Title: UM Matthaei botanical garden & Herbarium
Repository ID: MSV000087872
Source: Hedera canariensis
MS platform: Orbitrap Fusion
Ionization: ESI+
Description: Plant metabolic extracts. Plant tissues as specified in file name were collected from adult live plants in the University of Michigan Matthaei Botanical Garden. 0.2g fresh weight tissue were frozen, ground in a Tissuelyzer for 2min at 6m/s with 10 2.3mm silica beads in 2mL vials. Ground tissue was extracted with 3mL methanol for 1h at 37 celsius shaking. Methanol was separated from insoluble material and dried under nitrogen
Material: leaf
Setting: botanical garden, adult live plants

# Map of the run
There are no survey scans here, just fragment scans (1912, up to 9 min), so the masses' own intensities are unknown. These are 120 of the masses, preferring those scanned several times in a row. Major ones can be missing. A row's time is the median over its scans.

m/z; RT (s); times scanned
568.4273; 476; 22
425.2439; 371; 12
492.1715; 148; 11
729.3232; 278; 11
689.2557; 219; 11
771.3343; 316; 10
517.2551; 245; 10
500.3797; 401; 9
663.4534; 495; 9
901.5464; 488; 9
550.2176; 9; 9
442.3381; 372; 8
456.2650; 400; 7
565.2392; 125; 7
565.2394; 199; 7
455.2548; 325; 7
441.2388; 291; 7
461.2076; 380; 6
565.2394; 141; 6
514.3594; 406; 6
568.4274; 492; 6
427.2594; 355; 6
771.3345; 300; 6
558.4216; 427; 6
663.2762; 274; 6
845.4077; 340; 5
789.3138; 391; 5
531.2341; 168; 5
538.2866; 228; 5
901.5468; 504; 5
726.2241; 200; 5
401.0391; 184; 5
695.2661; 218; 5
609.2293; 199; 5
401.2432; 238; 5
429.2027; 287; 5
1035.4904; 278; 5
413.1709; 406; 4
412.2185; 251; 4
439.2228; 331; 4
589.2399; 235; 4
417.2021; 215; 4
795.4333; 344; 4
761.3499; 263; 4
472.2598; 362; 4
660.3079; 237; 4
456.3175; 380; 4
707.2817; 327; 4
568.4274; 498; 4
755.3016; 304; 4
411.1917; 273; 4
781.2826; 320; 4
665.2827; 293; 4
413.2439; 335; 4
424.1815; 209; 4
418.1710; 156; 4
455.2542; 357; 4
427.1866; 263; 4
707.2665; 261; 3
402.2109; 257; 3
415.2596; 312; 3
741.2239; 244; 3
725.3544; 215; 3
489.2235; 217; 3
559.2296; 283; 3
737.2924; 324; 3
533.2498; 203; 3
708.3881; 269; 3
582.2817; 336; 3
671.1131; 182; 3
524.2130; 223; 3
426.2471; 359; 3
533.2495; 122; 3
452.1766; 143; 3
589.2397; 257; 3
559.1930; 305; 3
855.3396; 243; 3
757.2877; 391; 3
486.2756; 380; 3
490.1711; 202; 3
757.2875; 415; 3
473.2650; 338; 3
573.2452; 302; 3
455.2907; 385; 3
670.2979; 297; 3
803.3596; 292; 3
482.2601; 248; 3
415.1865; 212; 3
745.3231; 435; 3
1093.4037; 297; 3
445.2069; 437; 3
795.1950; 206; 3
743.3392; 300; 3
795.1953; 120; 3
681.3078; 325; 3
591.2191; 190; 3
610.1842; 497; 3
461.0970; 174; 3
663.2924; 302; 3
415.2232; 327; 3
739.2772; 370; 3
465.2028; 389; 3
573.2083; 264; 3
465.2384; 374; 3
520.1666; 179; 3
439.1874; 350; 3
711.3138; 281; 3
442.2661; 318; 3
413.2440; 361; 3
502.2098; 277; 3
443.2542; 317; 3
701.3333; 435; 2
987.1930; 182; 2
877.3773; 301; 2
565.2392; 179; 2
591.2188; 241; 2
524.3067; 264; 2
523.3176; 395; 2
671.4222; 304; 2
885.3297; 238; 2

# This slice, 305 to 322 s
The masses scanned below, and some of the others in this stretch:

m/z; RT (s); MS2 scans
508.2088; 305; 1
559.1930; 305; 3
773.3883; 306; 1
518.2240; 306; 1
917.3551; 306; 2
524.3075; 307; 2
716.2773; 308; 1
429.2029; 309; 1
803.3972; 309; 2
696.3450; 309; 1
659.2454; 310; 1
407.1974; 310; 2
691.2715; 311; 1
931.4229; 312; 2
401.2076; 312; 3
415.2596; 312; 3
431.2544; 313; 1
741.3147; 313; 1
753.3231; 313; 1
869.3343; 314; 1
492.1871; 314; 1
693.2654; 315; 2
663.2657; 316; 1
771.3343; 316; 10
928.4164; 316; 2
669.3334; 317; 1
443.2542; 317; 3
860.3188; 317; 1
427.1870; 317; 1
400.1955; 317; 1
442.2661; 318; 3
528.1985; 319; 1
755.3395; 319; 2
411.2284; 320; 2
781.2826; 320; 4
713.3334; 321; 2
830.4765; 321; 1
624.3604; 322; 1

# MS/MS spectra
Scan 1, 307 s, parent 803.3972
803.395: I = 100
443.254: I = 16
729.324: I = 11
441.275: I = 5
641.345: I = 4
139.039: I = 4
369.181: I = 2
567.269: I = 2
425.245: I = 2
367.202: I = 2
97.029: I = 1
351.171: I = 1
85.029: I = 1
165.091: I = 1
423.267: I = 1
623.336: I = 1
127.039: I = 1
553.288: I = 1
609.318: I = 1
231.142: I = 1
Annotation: Losses from the precursor: C6H10O5 to 641.345. Fragments with one fitting formula: 139.039 C7H7O3+.

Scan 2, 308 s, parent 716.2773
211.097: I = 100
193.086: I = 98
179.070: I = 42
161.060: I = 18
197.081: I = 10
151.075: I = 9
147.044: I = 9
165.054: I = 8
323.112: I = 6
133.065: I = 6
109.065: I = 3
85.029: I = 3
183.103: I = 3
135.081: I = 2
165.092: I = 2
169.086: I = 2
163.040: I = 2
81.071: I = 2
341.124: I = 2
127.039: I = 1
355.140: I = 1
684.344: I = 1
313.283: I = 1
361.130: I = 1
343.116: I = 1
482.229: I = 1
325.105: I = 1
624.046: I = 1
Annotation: Ion C32H46NO17+, likely [M+NH4]+ of C32H42O17; structure open. Estimated probability 0.99. Likely class: Prenol lipids.
Annotated peaks: 133.065: C9H9O+; 147.044: C9H7O2+; 151.075: C9H11O2+; 161.060: C10H9O2+; 165.054: C9H9O3+; 179.070: C10H11O3+; 193.086: C11H13O3+; 197.081: C10H13O4+; 211.097: C11H15O4+; 323.112: C16H19O7+

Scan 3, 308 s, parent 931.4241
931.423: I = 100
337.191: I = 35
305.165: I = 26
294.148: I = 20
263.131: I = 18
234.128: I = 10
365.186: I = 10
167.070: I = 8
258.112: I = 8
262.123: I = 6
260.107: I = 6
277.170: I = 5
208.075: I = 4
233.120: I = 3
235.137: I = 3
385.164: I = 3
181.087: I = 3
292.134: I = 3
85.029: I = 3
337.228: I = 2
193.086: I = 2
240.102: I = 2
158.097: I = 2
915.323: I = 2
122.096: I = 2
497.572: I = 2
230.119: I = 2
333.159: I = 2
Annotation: Fragments with one fitting formula: 158.097 C11H12N+, 122.096 C8H12N+.

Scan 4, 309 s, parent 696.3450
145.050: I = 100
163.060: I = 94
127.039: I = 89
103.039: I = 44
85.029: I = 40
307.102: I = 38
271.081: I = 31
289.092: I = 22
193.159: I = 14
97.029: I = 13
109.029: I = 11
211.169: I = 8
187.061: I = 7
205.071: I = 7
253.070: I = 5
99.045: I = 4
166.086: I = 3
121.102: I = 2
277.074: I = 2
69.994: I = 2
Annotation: Ion C31H54NO16+, likely [M+NH4]+ of C31H50O16; structure open. Estimated probability 0.98.
Annotated peaks: 85.029: C4H5O2+; 97.029: C5H5O2+; 103.039: C4H7O3+; 109.029: C6H5O2+; 127.039: C6H7O3+; 145.050: C6H9O4+; 163.060: C6H11O5+; 187.061: C8H11O5+; 193.159: C13H21O+; 205.071: C8H13O6+; 211.169: C13H23O2+; 271.081: C12H15O7+; 289.092: C12H17O8+; 307.102: C12H19O9+

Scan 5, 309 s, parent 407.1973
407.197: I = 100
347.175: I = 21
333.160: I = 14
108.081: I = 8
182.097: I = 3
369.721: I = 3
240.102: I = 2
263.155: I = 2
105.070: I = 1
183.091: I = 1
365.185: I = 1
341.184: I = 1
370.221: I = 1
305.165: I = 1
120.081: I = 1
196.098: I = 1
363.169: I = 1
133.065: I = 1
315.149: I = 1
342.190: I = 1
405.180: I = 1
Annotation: Losses from the precursor: C2H4O2 to 347.175. Fragments with one fitting formula: 108.081 C7H10N+, 105.070 C8H9+. Candidate ion formulas, none certain: C24H27N2O4+, score 0.34.

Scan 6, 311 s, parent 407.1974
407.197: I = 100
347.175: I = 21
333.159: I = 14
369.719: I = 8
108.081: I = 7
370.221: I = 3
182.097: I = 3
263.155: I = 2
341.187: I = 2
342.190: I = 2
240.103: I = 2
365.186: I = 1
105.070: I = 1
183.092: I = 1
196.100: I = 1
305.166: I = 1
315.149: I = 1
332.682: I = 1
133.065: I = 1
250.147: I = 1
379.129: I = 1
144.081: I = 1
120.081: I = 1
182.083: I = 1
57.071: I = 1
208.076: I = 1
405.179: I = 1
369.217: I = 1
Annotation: Losses from the precursor: C2H4O2 to 347.175. Fragments with one fitting formula: 108.081 C7H10N+, 105.070 C8H9+.

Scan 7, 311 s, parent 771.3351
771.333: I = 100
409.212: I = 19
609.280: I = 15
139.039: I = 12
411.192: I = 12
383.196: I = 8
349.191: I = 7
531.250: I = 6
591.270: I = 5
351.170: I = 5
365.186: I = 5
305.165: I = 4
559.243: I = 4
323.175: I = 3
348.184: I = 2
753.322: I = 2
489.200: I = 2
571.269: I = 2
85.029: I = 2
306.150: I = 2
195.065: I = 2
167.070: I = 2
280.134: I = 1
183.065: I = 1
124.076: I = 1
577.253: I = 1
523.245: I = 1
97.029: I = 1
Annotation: Best ion formula, uncertain: C39H51N2O14+. Estimated probability 0.59.
Annotated peaks: 85.029: C4H5O2+; 97.029: C5H5O2+; 124.076: C7H10NO+; 139.039: C7H7O3+; 167.070: C9H11O3+; 183.065: C9H11O4+; 195.065: C10H11O4+; 280.134: C18H18NO2+; 305.165: C20H21N2O+; 306.150: C20H20NO2+; 323.175: C20H23N2O2+; 348.184: C22H24N2O2+•; 349.191: C22H25N2O2+; 351.170: C21H23N2O3+; 365.186: C22H25N2O3+; 383.196: C22H27N2O4+; 409.212: C24H29N2O4+; 411.192: C23H27N2O5+; 489.200: C25H31NO9+•; 523.245: C29H35N2O7+; 531.250: C31H35N2O6+; 559.243: C32H35N2O7+; 571.269: C35H39O7+; 591.270: C33H39N2O8+; 609.280: C33H41N2O9+; 753.322: C39H49N2O13+ loss of H2O; 771.333: C39H51N2O14+ precursor

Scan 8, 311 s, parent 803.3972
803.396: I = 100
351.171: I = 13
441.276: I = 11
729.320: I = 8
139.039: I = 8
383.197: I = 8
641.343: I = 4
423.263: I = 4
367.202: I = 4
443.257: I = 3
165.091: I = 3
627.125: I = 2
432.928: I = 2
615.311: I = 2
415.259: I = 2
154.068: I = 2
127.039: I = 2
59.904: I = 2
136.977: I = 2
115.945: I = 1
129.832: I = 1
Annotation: Best ion formula, uncertain: C41H64KO13+. This ion alone may not settle the call.

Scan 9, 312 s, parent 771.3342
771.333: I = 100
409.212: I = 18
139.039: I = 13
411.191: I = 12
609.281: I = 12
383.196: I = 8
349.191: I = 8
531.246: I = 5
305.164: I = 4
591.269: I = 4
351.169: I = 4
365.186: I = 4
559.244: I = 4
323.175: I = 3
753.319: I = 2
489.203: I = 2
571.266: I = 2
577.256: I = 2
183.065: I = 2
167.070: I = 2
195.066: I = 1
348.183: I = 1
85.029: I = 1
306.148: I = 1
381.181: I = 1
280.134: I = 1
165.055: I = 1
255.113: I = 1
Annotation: Best ion formula, uncertain: C39H51N2O14+. Estimated probability 0.59.
Annotated peaks: 85.029: C4H5O2+; 139.039: C7H7O3+; 165.055: C9H9O3+; 167.070: C9H11O3+; 183.065: C9H11O4+; 195.066: C10H11O4+; 255.113: C15H15N2O2+; 280.134: C18H18NO2+; 305.164: C20H21N2O+; 306.148: C20H20NO2+; 323.175: C20H23N2O2+; 349.191: C22H25N2O2+; 351.169: C18H25NO6+•; 365.186: C22H25N2O3+; 381.181: C22H25N2O4+; 383.196: C22H27N2O4+; 409.212: C24H29N2O4+; 411.191: C23H27N2O5+; 489.203: C28H29N2O6+; 531.246: C28H37NO9+•; 559.244: C32H35N2O7+; 571.266: C30H39N2O9+; 577.256: C32H37N2O8+; 591.269: C30H41NO11+•; 609.281: C33H41N2O9+; 771.333: C39H51N2O14+ precursor

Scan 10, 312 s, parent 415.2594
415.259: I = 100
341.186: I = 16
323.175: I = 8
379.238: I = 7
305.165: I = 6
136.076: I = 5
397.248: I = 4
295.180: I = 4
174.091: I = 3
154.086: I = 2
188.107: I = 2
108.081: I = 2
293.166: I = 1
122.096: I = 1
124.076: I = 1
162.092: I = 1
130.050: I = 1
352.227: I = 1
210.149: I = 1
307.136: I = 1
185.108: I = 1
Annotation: Ion C24H35N2O4+, likely [M+H]+ of C24H34N2O4; structure open. Estimated probability 0.89.
Annotated peaks: 108.081: C7H10N+; 122.096: C8H12N+; 124.076: C7H10NO+; 136.076: C8H10NO+; 154.086: C8H12NO2+; 162.092: C10H12NO+; 174.091: C11H12NO+; 188.107: C12H14NO+; 295.180: C19H23N2O+; 341.186: C20H25N2O3+ loss of C4H10O; 379.238: C24H31N2O2+ loss of 2 H2O; 397.248: C24H33N2O3+ loss of H2O; 415.259: C24H35N2O4+ precursor

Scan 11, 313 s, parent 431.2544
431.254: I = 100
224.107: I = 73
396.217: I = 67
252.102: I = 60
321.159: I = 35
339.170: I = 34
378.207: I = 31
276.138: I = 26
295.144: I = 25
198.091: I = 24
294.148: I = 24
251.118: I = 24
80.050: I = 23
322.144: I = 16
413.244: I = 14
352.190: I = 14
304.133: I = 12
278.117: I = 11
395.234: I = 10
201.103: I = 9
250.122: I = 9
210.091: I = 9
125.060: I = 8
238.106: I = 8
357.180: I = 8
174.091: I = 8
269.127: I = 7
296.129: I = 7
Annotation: Probably not a sample metabolite as such: calcium adduct ion, CaC18H39N4O5+. Estimated probability 0.52.

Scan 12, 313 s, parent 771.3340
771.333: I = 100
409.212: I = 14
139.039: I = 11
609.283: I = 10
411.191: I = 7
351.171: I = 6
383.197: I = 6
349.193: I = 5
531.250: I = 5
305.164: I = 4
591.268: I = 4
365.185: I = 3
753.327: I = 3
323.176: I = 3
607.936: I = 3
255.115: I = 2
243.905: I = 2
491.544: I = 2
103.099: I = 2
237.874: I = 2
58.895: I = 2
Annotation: Best ion formula, uncertain: C39H51N2O14+. Estimated probability 0.59.
Annotated peaks: 139.039: C7H7O3+; 305.164: C20H21N2O+; 323.176: C20H23N2O2+; 351.171: C21H23N2O3+; 365.185: C22H25N2O3+; 383.197: C22H27N2O4+; 409.212: C24H29N2O4+; 411.191: C23H27N2O5+; 531.250: C31H35N2O6+; 591.268: C30H41NO11+•; 609.283: C33H41N2O9+; 771.333: C39H51N2O14+ precursor

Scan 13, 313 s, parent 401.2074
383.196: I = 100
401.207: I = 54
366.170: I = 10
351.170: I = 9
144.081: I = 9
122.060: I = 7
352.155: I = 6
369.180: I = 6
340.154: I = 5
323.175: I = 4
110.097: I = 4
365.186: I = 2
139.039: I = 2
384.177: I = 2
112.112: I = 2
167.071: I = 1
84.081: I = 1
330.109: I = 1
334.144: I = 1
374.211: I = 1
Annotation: Ion C22H29N2O5+, likely [M+H]+ of C22H28N2O5; structure open. Estimated probability 0.96.
Annotated peaks: 110.097: C7H12N+; 122.060: C7H8NO+; 144.081: C10H10N+; 323.175: C20H23N2O2+ loss of C2H6O3; 340.154: C20H22NO4+ loss of C2H7NO; 351.170: C21H23N2O3+; 352.155: C21H22NO4+; 366.170: C22H24NO4+ loss of H2O + NH3; 383.196: C22H27N2O4+ loss of H2O; 401.207: C22H29N2O5+ precursor

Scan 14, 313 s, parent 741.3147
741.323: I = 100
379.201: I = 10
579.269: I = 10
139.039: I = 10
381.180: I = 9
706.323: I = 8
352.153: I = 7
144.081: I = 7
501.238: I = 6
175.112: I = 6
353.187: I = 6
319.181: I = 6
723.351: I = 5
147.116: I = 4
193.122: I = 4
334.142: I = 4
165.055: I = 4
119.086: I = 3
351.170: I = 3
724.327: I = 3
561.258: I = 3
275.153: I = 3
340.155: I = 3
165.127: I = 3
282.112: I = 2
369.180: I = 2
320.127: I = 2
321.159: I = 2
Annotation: Fragments with one fitting formula: 144.081 C10H10N+, 139.039 C7H7O3+, 119.086 C9H11+.

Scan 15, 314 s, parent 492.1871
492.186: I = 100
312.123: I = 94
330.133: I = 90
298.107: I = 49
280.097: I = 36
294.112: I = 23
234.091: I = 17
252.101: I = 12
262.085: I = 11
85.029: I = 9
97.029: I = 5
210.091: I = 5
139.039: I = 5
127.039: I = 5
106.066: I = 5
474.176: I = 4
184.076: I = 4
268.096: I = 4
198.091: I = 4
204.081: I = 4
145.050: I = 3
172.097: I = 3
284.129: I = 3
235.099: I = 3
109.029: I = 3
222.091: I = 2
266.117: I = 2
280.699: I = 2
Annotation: The ion is C24H30NO10+. Estimated probability 0.95.
Annotated peaks: 85.029: C4H5O2+; 97.029: C5H5O2+; 106.066: C7H8N+; 127.039: C6H7O3+; 139.039: C7H7O3+; 184.076: C12H10NO+; 198.091: C13H12NO+; 210.091: C14H12NO+; 234.091: C16H12NO+; 252.101: C16H14NO2+; 268.096: C16H14NO3+; 280.097: C17H14NO3+; 294.112: C18H16NO3+; 298.107: C17H16NO4+; 312.123: C18H18NO4+; 330.133: C18H20NO5+; 474.176: C24H28NO9+ loss of H2O; 492.186: C24H30NO10+ precursor

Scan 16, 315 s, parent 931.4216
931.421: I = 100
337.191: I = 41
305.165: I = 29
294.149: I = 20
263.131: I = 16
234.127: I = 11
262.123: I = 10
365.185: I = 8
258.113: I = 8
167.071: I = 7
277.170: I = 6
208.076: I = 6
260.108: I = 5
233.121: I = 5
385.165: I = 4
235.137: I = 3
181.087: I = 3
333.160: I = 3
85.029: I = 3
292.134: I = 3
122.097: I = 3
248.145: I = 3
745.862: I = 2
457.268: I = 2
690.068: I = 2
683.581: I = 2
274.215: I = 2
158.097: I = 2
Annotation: Fragments with one fitting formula: 167.071 C9H11O3+, 122.097 C8H12N+.

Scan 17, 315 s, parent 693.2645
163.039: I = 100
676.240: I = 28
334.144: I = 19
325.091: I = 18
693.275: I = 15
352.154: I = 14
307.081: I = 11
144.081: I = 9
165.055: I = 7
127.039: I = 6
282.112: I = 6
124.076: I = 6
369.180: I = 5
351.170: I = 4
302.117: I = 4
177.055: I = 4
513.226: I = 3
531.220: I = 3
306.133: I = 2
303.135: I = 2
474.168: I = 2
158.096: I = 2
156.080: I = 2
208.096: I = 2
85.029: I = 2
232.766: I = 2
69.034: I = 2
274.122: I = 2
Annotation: Fragments with one fitting formula: 144.081 C10H10N+, 127.039 C6H7O3+, 124.076 C7H10NO+.

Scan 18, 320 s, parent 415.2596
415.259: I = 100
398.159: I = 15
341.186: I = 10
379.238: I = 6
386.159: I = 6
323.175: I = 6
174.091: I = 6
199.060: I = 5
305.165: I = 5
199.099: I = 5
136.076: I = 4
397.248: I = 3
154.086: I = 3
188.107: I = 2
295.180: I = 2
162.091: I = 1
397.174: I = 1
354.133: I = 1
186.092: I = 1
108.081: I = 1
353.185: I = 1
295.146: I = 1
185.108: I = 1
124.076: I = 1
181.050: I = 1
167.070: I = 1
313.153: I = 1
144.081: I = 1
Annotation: The ion is C24H35N2O4+. This scan alone may not settle the call.

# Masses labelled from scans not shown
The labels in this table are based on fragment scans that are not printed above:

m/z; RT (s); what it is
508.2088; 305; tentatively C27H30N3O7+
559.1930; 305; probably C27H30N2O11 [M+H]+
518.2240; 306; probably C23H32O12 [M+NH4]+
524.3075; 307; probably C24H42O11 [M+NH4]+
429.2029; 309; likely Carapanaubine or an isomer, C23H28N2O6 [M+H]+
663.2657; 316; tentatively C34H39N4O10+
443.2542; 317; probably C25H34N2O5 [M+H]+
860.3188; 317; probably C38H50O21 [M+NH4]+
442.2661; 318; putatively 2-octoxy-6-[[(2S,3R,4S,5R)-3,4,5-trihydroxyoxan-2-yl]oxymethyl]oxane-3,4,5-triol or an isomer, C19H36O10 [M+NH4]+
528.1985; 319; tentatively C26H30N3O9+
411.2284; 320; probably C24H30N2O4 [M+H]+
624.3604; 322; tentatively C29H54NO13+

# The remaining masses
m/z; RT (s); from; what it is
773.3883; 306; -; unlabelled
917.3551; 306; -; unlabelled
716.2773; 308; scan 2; probably C32H42O17 [M+NH4]+
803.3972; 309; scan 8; tentatively C41H64KO13+
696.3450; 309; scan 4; probably C31H50O16 [M+NH4]+
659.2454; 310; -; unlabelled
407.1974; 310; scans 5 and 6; unlabelled
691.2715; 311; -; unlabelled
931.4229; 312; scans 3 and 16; unlabelled
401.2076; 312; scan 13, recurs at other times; probably C22H28N2O5 [M+H]+ (perhaps background, or a peak's tail)
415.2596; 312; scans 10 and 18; probably C24H34N2O4 [M+H]+
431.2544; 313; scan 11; probably a calcium adduct ion
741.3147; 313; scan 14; unlabelled
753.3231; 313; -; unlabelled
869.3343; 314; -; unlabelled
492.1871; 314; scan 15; C24H30NO10+
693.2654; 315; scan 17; unlabelled
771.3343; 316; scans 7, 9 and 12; tentatively C39H51N2O14+
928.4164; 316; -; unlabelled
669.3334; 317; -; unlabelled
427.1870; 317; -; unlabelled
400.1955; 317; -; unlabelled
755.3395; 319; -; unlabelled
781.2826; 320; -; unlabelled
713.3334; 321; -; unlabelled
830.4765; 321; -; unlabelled